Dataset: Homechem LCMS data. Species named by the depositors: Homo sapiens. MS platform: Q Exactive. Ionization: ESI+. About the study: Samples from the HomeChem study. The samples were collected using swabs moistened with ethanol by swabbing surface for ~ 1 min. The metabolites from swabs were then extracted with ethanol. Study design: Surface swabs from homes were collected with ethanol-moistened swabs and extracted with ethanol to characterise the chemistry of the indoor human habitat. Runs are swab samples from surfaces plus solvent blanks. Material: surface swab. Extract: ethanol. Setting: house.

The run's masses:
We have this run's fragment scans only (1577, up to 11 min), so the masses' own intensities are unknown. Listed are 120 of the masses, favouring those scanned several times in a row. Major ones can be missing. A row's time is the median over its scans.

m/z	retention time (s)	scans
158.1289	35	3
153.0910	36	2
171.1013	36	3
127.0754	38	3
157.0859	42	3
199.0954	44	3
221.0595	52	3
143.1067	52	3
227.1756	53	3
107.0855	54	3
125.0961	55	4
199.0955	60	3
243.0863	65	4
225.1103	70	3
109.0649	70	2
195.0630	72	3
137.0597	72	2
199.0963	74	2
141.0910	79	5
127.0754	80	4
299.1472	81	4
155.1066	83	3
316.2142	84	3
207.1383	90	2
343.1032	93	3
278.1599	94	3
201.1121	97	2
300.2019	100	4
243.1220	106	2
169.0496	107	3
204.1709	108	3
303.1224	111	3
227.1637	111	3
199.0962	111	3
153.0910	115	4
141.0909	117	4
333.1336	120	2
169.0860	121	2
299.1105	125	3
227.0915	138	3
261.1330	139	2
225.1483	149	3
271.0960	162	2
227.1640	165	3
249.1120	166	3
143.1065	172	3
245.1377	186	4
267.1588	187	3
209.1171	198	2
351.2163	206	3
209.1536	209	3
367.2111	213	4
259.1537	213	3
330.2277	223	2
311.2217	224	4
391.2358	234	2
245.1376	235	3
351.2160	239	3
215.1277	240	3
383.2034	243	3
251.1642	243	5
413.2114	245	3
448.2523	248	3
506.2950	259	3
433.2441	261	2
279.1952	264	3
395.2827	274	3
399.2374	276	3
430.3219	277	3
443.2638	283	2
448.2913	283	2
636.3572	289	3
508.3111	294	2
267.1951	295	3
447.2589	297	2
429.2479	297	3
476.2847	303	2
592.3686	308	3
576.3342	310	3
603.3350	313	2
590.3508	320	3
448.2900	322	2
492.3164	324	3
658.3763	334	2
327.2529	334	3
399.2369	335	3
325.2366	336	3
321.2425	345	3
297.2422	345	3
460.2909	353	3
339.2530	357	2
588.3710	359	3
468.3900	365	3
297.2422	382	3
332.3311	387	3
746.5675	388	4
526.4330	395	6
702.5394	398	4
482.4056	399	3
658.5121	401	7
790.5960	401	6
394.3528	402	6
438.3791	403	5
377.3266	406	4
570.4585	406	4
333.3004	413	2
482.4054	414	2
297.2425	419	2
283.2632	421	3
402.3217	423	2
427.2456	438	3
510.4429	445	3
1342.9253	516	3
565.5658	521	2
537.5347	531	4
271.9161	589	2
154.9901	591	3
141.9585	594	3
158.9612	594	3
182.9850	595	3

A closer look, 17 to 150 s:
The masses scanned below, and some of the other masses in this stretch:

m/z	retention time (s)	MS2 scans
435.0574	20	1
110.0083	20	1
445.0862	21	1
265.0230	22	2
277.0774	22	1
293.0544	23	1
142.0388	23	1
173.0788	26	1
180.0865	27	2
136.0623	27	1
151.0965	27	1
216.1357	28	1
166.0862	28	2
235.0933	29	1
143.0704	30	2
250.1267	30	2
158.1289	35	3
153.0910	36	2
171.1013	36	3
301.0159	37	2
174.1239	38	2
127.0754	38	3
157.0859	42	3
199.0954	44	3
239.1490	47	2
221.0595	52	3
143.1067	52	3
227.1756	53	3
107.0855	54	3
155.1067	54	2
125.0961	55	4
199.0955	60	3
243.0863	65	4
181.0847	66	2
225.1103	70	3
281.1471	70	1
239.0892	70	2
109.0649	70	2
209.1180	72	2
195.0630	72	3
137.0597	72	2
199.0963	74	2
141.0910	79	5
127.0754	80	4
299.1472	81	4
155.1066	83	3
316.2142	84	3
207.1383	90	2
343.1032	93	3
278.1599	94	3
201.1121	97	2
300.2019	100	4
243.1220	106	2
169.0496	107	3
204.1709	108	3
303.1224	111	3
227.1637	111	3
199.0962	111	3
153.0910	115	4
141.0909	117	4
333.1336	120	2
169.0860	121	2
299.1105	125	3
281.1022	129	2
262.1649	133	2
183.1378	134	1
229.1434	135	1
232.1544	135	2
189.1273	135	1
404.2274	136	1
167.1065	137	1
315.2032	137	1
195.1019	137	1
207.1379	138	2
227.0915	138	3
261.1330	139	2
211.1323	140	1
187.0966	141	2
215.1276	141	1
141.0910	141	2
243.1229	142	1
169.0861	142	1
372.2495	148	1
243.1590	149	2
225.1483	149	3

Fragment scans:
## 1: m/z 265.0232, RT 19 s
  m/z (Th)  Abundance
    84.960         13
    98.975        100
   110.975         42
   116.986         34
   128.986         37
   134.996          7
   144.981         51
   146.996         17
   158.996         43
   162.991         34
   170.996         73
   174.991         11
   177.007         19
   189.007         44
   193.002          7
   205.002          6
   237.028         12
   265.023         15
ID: Probably not a sample metabolite as such: calcium adduct ion, CaC7H13O8+. Confidence 0.97.

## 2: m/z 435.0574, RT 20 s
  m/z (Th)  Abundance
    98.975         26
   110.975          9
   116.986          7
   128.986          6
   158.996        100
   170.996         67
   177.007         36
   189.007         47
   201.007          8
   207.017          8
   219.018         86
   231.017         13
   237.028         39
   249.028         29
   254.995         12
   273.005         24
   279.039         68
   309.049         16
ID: Reads as metal adduct ion. Confidence 0.52.

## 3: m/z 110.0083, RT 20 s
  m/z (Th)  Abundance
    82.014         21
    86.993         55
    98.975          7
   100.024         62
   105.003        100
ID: Probably not a sample metabolite as such: magnesium adduct ion, MgC3H4NO2+. Confidence 0.96.

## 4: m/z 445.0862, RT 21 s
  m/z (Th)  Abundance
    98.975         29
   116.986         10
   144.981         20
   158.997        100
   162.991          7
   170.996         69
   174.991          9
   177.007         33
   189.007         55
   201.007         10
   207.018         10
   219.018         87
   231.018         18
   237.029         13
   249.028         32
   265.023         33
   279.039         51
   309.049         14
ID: Mass differences fit C6H12O6 to 265.023. Ranked ion formulas (unconfirmed): C11H27O14P2+ 0.13. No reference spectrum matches.

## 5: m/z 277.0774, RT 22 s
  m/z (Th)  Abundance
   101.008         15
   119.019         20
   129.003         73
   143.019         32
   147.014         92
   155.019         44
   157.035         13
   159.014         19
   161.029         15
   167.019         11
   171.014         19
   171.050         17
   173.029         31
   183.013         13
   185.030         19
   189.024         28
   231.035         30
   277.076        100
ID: Mass differences fit C2H6O to 231.035. Formula: undetermined. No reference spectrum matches.

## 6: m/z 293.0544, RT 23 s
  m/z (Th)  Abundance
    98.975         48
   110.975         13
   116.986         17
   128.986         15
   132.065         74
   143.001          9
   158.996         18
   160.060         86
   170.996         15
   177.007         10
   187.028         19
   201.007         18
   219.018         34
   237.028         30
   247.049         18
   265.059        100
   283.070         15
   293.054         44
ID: Probably not a sample metabolite as such: calcium adduct ion, CaC9H17O8+. Confidence 0.96.

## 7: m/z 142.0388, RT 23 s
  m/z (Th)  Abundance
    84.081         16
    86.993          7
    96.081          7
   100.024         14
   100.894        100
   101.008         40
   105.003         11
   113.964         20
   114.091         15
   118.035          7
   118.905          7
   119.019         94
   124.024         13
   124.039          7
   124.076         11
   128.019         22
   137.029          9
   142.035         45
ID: Formula: undetermined. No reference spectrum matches.

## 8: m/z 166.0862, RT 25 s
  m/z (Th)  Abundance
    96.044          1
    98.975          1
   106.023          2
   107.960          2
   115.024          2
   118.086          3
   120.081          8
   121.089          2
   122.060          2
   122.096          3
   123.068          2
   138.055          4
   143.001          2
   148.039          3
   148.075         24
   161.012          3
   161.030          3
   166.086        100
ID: C9H12NO2+; most likely C9H11NO2 as [M+H]+. No structure assigned. Confidence 0.84.
Assigned peaks:
96.044 C5H6NO+ loss of C4H6O
120.081 C8H10N+ loss of CH2O2
122.060 C7H8NO+ loss of C2H4O
122.096 C8H12N+ loss of CO2
138.055 C7H8NO2+ loss of C2H4
148.075 C9H10NO+ loss of H2O
166.086 C9H12NO2+ precursor

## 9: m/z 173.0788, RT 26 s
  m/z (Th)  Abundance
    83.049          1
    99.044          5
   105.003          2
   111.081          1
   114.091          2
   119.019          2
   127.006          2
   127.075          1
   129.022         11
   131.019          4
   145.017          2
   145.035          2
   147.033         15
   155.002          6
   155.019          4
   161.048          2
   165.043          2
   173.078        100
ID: Ion formula probably C6H14NaO4+. Another ion of the same compound would help confirm this.

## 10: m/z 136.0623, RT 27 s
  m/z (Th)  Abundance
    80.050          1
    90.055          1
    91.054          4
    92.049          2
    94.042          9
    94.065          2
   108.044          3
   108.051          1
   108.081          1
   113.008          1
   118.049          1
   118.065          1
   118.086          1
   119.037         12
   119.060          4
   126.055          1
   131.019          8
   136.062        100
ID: The ion is C5H6N5+. This scan alone may not settle the call.

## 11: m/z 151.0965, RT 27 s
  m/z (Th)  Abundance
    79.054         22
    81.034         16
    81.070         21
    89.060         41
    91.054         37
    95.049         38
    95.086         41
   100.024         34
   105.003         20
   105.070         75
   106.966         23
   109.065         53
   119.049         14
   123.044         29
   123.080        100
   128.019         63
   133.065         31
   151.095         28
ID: Ion formula probably C6H15O4+. Much of the strong signal is not assigned to this ion.

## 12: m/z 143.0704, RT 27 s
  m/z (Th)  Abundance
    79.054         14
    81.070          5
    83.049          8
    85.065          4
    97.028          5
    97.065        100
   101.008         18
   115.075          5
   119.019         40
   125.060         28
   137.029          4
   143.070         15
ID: C7H11O3+; most likely C7H10O3 as [M+H]+. No structure assigned. Confidence 0.70.
Assigned peaks:
79.054 C6H7+ loss of CH2O2 + H2O
81.070 C6H9+ loss of CH2O3
83.049 C5H7O+ loss of C2H4O2
85.065 C5H9O+ loss of C2H2O2
97.028 C5H5O2+ loss of C2H6O
97.065 C6H9O+ loss of CH2O2
115.075 C6H11O2+ loss of CO
125.060 C7H9O2+ loss of H2O
143.070 C7H11O3+ precursor

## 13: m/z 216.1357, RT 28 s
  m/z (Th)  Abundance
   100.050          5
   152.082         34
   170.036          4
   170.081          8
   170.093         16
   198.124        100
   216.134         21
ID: Low-mass fragments fit 100.050 C3H6N3O+. Formula: undetermined. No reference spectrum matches.

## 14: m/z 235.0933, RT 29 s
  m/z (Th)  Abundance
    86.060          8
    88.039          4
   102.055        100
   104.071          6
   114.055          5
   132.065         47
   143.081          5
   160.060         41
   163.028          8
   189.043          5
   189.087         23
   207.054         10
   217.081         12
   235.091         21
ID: [M+H]+ of C8H14N2O6; best candidate, uncertain: Ethylenediaminetriacetic acid, O=C(O)CNCCN(CC(=O)O)CC(=O)O. Confidence 0.69. Likely class: Carboxylic acids and derivatives.
Structure candidates for C8H14N2O6 [M+H]+, most likely first:
Ethylenediaminetriacetic acid, O=C(O)CNCCN(CC(=O)O)CC(=O)O, p=69%
not listed, p=31%
Assigned peaks:
86.060 C4H8NO+
88.039 C3H6NO2+
102.055 C4H8NO2+
104.071 C4H10NO2+
114.055 C5H8NO2+
132.065 C5H10NO3+
143.081 C6H11N2O2+ loss of C2H4O4
160.060 C6H10NO4+ loss of C2H5NO2
189.087 C7H13N2O4+ loss of CH2O2
217.081 C8H13N2O5+ loss of H2O
235.091 C8H15N2O6+ precursor

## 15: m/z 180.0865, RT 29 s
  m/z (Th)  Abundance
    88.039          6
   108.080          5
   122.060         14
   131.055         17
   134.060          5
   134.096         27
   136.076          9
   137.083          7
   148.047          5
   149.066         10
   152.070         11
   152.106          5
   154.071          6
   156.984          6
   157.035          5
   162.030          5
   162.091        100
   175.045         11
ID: The ion is C6H14NO5+. This scan alone may not settle the call.

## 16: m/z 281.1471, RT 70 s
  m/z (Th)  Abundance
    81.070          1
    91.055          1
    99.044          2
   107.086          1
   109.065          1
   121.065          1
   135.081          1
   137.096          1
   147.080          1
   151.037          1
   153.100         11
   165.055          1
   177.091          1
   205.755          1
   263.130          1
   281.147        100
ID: C12H22N2NaO4+; most likely C12H22N2O4 as [M+Na]+. No structure assigned. Confidence 0.98.
Structure candidates for C12H22N2O4 [M+Na]+, most likely first:
CC(=O)NCCCCNC(=O)CCCCC(=O)O (in silico), p=4%
CC(=O)NCCCCNC(=O)CC(C)CC(=O)O (in silico), p=3%
CC(=O)NCCCCNC(=O)CCC(C)C(=O)O (in silico), p=3%
not listed, p=90%
Assigned peaks:
81.070 C6H9+
99.044 C5H7O2+
107.086 C8H11+
109.065 C7H9O+
121.065 C8H9O+
137.096 C9H13O+
147.080 C10H11O+
151.037 C6H8NaO3+
153.100 C6H14N2NaO+
165.055 C9H9O3+
177.091 C11H13O2+
281.147 C12H22N2NaO4+ precursor

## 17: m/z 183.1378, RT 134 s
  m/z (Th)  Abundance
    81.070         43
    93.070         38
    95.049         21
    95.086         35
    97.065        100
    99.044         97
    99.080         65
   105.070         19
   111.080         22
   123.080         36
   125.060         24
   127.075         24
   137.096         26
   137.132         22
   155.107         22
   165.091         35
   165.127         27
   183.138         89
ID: The ion is C11H19O2+. Confidence 1.00.
Assigned peaks:
81.070 C6H9+
93.070 C7H9+ loss of C4H10O2
95.049 C6H7O+ loss of C5H12O
95.086 C7H11+ loss of C4H8O2
97.065 C6H9O+ loss of C5H10O
99.044 C5H7O2+ loss of C6H12
99.080 C6H11O+ loss of C5H8O
105.070 C8H9+
111.080 C7H11O+ loss of C4H8O
125.060 C7H9O2+ loss of C4H10
127.075 C7H11O2+ loss of C4H8
137.096 C9H13O+ loss of C2H6O
137.132 C10H17+ loss of CH2O2
155.107 C9H15O2+ loss of C2H4
165.127 C11H17O+ loss of H2O
183.138 C11H19O2+ precursor

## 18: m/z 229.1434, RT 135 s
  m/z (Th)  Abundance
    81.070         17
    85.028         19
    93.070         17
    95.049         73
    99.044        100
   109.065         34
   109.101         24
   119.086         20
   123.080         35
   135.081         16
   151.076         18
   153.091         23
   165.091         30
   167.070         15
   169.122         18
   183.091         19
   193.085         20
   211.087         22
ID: C12H21O4+; most likely C12H20O4 as [M+H]+. No structure assigned. Confidence 0.86.
Assigned peaks:
81.070 C6H9+
85.028 C4H5O2+
93.070 C7H9+
95.049 C6H7O+
99.044 C5H7O2+
109.065 C7H9O+
109.101 C8H13+
119.086 C9H11+
151.076 C9H11O2+
153.091 C9H13O2+ loss of C3H8O2
165.091 C10H13O2+
167.070 C9H11O3+
169.122 C10H17O2+ loss of C2H4O2

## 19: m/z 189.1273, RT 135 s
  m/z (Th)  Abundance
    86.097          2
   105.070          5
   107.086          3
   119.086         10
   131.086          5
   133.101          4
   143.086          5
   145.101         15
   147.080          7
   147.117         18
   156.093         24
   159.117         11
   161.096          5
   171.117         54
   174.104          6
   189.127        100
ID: The ion is C13H17O+. Confidence 1.00.
Assigned peaks:
105.070 C8H9+ loss of C5H8O
107.086 C8H11+ loss of C5H6O
119.086 C9H11+ loss of C4H6O
131.086 C10H11+ loss of C3H6O
133.101 C10H13+ loss of C3H4O
143.086 C11H11+ loss of C2H6O
145.101 C11H13+ loss of C2H4O
147.080 C10H11O+ loss of C3H6
147.117 C11H15+ loss of C2H2O
156.093 C12H12+•
159.117 C12H15+ loss of CH2O
161.096 C11H13O+ loss of C2H4
171.117 C13H15+ loss of H2O
174.104 C12H14O+•
189.127 C13H17O+ precursor

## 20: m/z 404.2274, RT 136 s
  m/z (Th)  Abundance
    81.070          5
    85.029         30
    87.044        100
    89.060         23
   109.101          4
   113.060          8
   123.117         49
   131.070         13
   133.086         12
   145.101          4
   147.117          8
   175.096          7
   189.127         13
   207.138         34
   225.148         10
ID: C19H34NO8+; most likely C19H30O8 as [M+NH4]+. No structure assigned. Confidence 0.97. Likely class: Prenol lipids.
Structure candidates for C19H30O8 [M+NH4]+, most likely first:
CC(=O)C=C(O)C1=C(C)CC(OC2OC(CO)C(O)C(O)C2O)CC1(C)C, p=23%
CC(=O)C=CC12OC1(C)CC(OC1OC(CO)C(O)C(O)C1O)CC2(C)C, p=8%
Sonchuionoside C, CC(=O)C=CC1=C(C)C(O)C(OC2OC(CO)C(O)C(O)C2O)CC1(C)C, p=6%
Citroside A, CC(=O)C=C=C1C(C)(C)CC(O)CC1(C)OC1OC(CO)C(O)C(O)C1O, p=4%
not listed, p=59%
Assigned peaks:
81.070 C6H9+
85.029 C4H5O2+
87.044 C4H7O2+
89.060 C4H9O2+
109.101 C8H13+
113.060 C6H9O2+
123.117 C9H15+
131.070 C6H11O3+
133.086 C6H13O3+
145.101 C11H13+
147.117 C11H15+
175.096 C8H15O4+
189.127 C13H17O+
207.138 C13H19O2+
225.148 C13H21O3+

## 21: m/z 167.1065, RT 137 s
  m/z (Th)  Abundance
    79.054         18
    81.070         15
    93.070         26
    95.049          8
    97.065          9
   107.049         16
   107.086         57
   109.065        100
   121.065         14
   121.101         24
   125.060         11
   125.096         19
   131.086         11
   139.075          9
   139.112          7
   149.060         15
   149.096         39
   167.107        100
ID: The ion is C10H15O2+. Confidence 1.00.
Assigned peaks:
79.054 C6H7+ loss of C4H8O2
81.070 C6H9+ loss of C4H6O2
93.070 C7H9+ loss of C3H6O2
95.049 C6H7O+ loss of C4H8O
97.065 C6H9O+ loss of C4H6O
107.049 C7H7O+ loss of C3H8O
107.086 C8H11+ loss of C2H4O2
109.065 C7H9O+ loss of C3H6O
121.065 C8H9O+ loss of C2H6O
121.101 C9H13+ loss of CH2O2
125.060 C7H9O2+ loss of C3H6
131.086 C10H11+ loss of 2 H2O
139.075 C8H11O2+ loss of C2H4
139.112 C9H15O+ loss of CO
149.096 C10H13O+ loss of H2O
167.107 C10H15O2+ precursor

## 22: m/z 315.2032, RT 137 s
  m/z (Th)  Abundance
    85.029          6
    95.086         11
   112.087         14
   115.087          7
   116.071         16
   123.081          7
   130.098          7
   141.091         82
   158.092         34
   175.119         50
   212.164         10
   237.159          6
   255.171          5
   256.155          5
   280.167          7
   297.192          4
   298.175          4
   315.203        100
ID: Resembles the [M+H]+ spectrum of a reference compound (CCCC=CC(=O)NC(CCCNC(=N)N)C(=O)O, m/z 271.1765); the precursor differs by +C2H4O. Likely C14H26N4O4, observed as [M+H]+. The scaffold is a hypothesis.
Assigned peaks:
112.087 C5H10N3+
115.087 C5H11N2O+
116.071 C5H10NO2+
130.098 C5H12N3O+
141.091 C8H13O2+
158.092 C6H12N3O2+
175.119 C6H15N4O2+
212.164 C12H22NO2+
237.159 C13H21N2O2+ loss of CH6N2O2
255.171 C13H23N2O3+ loss of CH4N2O
256.155 C13H22NO4+ loss of CH5N3
297.192 C14H25N4O3+ loss of H2O
298.175 C14H24N3O4+ loss of NH3
315.203 C14H27N4O4+ precursor

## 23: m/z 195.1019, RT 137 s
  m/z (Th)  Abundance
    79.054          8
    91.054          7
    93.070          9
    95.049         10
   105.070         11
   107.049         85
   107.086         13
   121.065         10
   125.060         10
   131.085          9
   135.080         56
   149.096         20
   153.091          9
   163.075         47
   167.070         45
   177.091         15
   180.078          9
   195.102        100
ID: The ion is C11H15O3+. Confidence 1.00.
Assigned peaks:
79.054 C6H7+
91.054 C7H7+
93.070 C7H9+
95.049 C6H7O+
105.070 C8H9+ loss of C3H6O3
107.049 C7H7O+ loss of C4H8O2
107.086 C8H11+ loss of C3H4O3
121.065 C8H9O+ loss of C3H6O2
125.060 C7H9O2+ loss of C4H6O
131.085 C10H11+ loss of CH2O2 + H2O
149.096 C10H13O+ loss of CH2O2
153.091 C9H13O2+ loss of C2H2O
163.075 C10H11O2+ loss of CH4O
167.070 C9H11O3+ loss of C2H4
177.091 C11H13O2+ loss of H2O
180.078 C10H12O3+•
195.102 C11H15O3+ precursor

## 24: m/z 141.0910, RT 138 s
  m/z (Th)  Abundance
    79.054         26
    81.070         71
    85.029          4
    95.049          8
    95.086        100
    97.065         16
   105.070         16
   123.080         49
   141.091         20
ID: Level 3: related to the [M+H]+ ion of Terrein, CC=CC1=CC(=O)C(O)C1O, with +H2 -O (-13.9793 Da). Ion C8H13O2+, neutral C8H12O2. Suggests a carbonyl reduced to CH2. The link is tentative.
Assigned peaks:
79.054 C6H7+ loss of C2H6O2
81.070 C6H9+ loss of C2H4O2
95.049 C6H7O+ loss of C2H6O
95.086 C7H11+ loss of CH2O2
97.065 C6H9O+ loss of C2H4O
105.070 C8H9+ loss of 2 H2O
141.091 C8H13O2+ precursor

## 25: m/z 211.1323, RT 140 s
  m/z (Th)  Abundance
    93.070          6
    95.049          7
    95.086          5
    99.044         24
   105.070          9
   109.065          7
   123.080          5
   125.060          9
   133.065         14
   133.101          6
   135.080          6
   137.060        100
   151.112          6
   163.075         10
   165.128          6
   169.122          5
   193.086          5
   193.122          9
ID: The ion is C12H19O3+. Confidence 1.00.
Assigned peaks:
93.070 C7H9+
95.049 C6H7O+
95.086 C7H11+
99.044 C5H7O2+
105.070 C8H9+
109.065 C7H9O+
125.060 C7H9O2+ loss of C5H10O
133.065 C9H9O+
133.101 C10H13+ loss of C2H6O3
137.060 C8H9O2+ loss of C4H10O
151.112 C10H15O+ loss of C2H4O2
163.075 C10H11O2+
165.128 C11H17O+ loss of CH2O2
169.122 C10H17O2+ loss of C2H2O
193.122 C12H17O2+ loss of H2O

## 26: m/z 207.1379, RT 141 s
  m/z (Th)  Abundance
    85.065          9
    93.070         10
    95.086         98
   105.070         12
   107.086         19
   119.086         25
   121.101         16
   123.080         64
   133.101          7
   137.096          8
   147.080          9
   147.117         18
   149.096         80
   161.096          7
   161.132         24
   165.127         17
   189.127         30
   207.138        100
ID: The ion is C13H19O2+. Confidence 1.00.
Assigned peaks:
85.065 C5H9O+
93.070 C7H9+
95.086 C7H11+
105.070 C8H9+
107.086 C8H11+
119.086 C9H11+ loss of C4H8O2
121.101 C9H13+ loss of C4H6O2
133.101 C10H13+ loss of C3H6O2
137.096 C9H13O+ loss of C4H6O
147.080 C10H11O+ loss of C3H8O
147.117 C11H15+ loss of C2H4O2
149.096 C10H13O+ loss of C3H6O
161.096 C11H13O+ loss of C2H6O
161.132 C12H17+ loss of CH2O2
165.127 C11H17O+ loss of C2H2O
189.127 C13H17O+ loss of H2O
207.138 C13H19O2+ precursor

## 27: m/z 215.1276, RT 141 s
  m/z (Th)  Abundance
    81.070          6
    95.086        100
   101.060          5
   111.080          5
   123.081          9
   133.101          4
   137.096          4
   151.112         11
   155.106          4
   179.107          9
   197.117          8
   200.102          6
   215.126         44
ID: The ion is C11H19O4+. Confidence 0.99.
Assigned peaks:
81.070 C6H9+
95.086 C7H11+
101.060 C5H9O2+
111.080 C7H11O+
133.101 C10H13+
137.096 C9H13O+ loss of C2H6O3
151.112 C10H15O+ loss of CH2O2 + H2O
155.106 C9H15O2+ loss of C2H4O2
179.107 C11H15O2+ loss of 2 H2O
197.117 C11H17O3+ loss of H2O
215.126 C11H19O4+ precursor

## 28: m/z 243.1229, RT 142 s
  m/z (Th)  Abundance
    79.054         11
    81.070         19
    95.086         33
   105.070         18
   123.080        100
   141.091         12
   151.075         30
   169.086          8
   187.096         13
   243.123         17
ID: The ion is C12H19O5+. Confidence 0.99.
Assigned peaks:
79.054 C6H7+
81.070 C6H9+
95.086 C7H11+
105.070 C8H9+
141.091 C8H13O2+
151.075 C9H11O2+ loss of C3H8O3
169.086 C9H13O3+ loss of C3H6O2
187.096 C9H15O4+ loss of C3H4O
243.123 C12H19O5+ precursor

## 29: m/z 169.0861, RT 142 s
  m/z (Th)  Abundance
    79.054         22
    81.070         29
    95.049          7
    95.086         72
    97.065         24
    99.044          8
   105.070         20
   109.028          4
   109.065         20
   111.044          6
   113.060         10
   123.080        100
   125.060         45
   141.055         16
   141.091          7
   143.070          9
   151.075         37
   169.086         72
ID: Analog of Terrein (CCCC1CC(=O)C(=O)C1=O); mass difference +14.0157, +CH2. Likely C9H12O3, observed as [M+H]+. Likely change: one more CH2 (methylated form or homolog). The scaffold is a hypothesis.
Assigned peaks:
79.054 C6H7+ loss of C3H6O3
81.070 C6H9+ loss of C3H4O3
95.049 C6H7O+ loss of C3H6O2
95.086 C7H11+ loss of C2H2O3
97.065 C6H9O+ loss of C3H4O2
99.044 C5H7O2+ loss of C4H6O
105.070 C8H9+ loss of CH2O2 + H2O
109.028 C6H5O2+ loss of C3H8O
109.065 C7H9O+ loss of C2H4O2
111.044 C6H7O2+ loss of C3H6O
125.060 C7H9O2+ loss of C2H4O
141.091 C8H13O2+ loss of CO
151.075 C9H11O2+ loss of H2O
169.086 C9H13O3+ precursor

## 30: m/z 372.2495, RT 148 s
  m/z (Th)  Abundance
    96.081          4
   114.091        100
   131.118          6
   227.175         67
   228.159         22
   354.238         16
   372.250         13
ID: Ion formula probably C18H34N3O5+. Confidence 0.76.
Assigned peaks:
96.081 C6H10N+
114.091 C6H12NO+
131.118 C6H15N2O+
227.175 C12H23N2O2+
228.159 C12H22NO3+
354.238 C18H32N3O4+ loss of H2O
372.250 C18H34N3O5+ precursor

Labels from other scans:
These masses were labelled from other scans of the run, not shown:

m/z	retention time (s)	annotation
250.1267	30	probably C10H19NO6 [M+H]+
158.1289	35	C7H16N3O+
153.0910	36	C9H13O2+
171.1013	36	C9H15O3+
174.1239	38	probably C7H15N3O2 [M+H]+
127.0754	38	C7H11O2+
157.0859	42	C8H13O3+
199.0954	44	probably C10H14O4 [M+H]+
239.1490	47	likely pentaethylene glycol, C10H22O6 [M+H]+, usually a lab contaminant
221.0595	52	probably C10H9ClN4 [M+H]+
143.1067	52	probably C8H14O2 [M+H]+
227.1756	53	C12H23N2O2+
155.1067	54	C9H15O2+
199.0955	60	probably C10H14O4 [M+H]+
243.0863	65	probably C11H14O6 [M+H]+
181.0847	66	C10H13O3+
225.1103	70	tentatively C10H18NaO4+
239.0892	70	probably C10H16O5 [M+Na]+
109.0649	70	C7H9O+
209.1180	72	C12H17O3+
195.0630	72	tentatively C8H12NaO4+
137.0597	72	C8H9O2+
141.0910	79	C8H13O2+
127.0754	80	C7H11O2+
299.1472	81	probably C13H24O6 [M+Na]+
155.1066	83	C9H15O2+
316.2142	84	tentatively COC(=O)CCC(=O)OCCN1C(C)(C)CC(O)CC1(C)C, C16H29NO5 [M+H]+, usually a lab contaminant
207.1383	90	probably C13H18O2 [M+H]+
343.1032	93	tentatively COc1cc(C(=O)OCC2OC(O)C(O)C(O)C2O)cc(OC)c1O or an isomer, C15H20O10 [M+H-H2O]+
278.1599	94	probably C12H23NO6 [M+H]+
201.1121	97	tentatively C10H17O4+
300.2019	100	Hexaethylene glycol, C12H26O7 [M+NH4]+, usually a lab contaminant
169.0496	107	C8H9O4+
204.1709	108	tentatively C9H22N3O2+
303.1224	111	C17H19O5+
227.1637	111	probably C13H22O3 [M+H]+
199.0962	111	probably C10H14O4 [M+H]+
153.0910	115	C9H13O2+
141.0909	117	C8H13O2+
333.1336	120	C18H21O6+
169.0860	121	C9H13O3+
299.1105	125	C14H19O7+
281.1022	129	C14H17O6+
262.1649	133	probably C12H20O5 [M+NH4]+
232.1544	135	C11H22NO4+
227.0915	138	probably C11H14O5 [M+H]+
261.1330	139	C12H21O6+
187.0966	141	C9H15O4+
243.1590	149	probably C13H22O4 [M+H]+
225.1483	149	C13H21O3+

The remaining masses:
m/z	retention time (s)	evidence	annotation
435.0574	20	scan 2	probably a metal adduct ion
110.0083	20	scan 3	probably a magnesium adduct ion
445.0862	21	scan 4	unknown
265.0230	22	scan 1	probably a calcium adduct ion
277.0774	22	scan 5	unknown
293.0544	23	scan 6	probably a calcium adduct ion
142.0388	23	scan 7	unknown
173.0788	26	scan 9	tentatively C6H14NaO4+
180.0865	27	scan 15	probably C6H14NO5+
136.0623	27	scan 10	probably C5H6N5+
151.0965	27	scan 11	tentatively C6H15O4+ (the spectrum may be mixed)
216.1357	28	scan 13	unknown
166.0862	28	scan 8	probably C9H11NO2 [M+H]+
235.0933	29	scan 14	tentatively Ethylenediaminetriacetic acid, C8H14N2O6 [M+H]+
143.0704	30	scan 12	probably C7H10O3 [M+H]+
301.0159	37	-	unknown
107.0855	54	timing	probably [M+H-2H2O]+ of the molecule that gives 143.1067 (C8H14O2)
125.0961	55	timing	probably [M+H-H2O]+ of the molecule that gives 143.1067 (C8H14O2)
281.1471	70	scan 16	probably C12H22N2O4 [M+Na]+
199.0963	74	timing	probably [M+H-H2O]+ of the molecule that gives 239.0892 (C10H16O5)
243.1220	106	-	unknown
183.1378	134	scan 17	C11H19O2+
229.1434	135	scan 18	probably C12H20O4 [M+H]+
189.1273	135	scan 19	C13H17O+
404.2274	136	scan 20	probably C19H30O8 [M+NH4]+
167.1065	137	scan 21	C10H15O2+
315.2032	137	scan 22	probably C14H26N4O4 [M+H]+
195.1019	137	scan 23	C11H15O3+
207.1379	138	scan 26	C13H19O2+
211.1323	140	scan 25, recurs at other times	C12H19O3+ (perhaps background, or a peak's tail)
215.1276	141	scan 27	C11H19O4+
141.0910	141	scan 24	probably C8H12O2 [M+H]+
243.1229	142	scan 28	C12H19O5+
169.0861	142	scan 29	probably C9H12O3 [M+H]+
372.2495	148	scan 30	tentatively C18H34N3O5+

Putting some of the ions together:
- At 52 s, 3 masses probably come from one molecule, C8H14O2: 143.1067 [M+H]+, 125.0961 [M+H-H2O]+ and 107.0855 [M+H-2H2O]+.
- At 70 s, 2 masses probably come from one molecule, C10H16O5: 239.0892 [M+Na]+ and 199.0963 [M+H-H2O]+.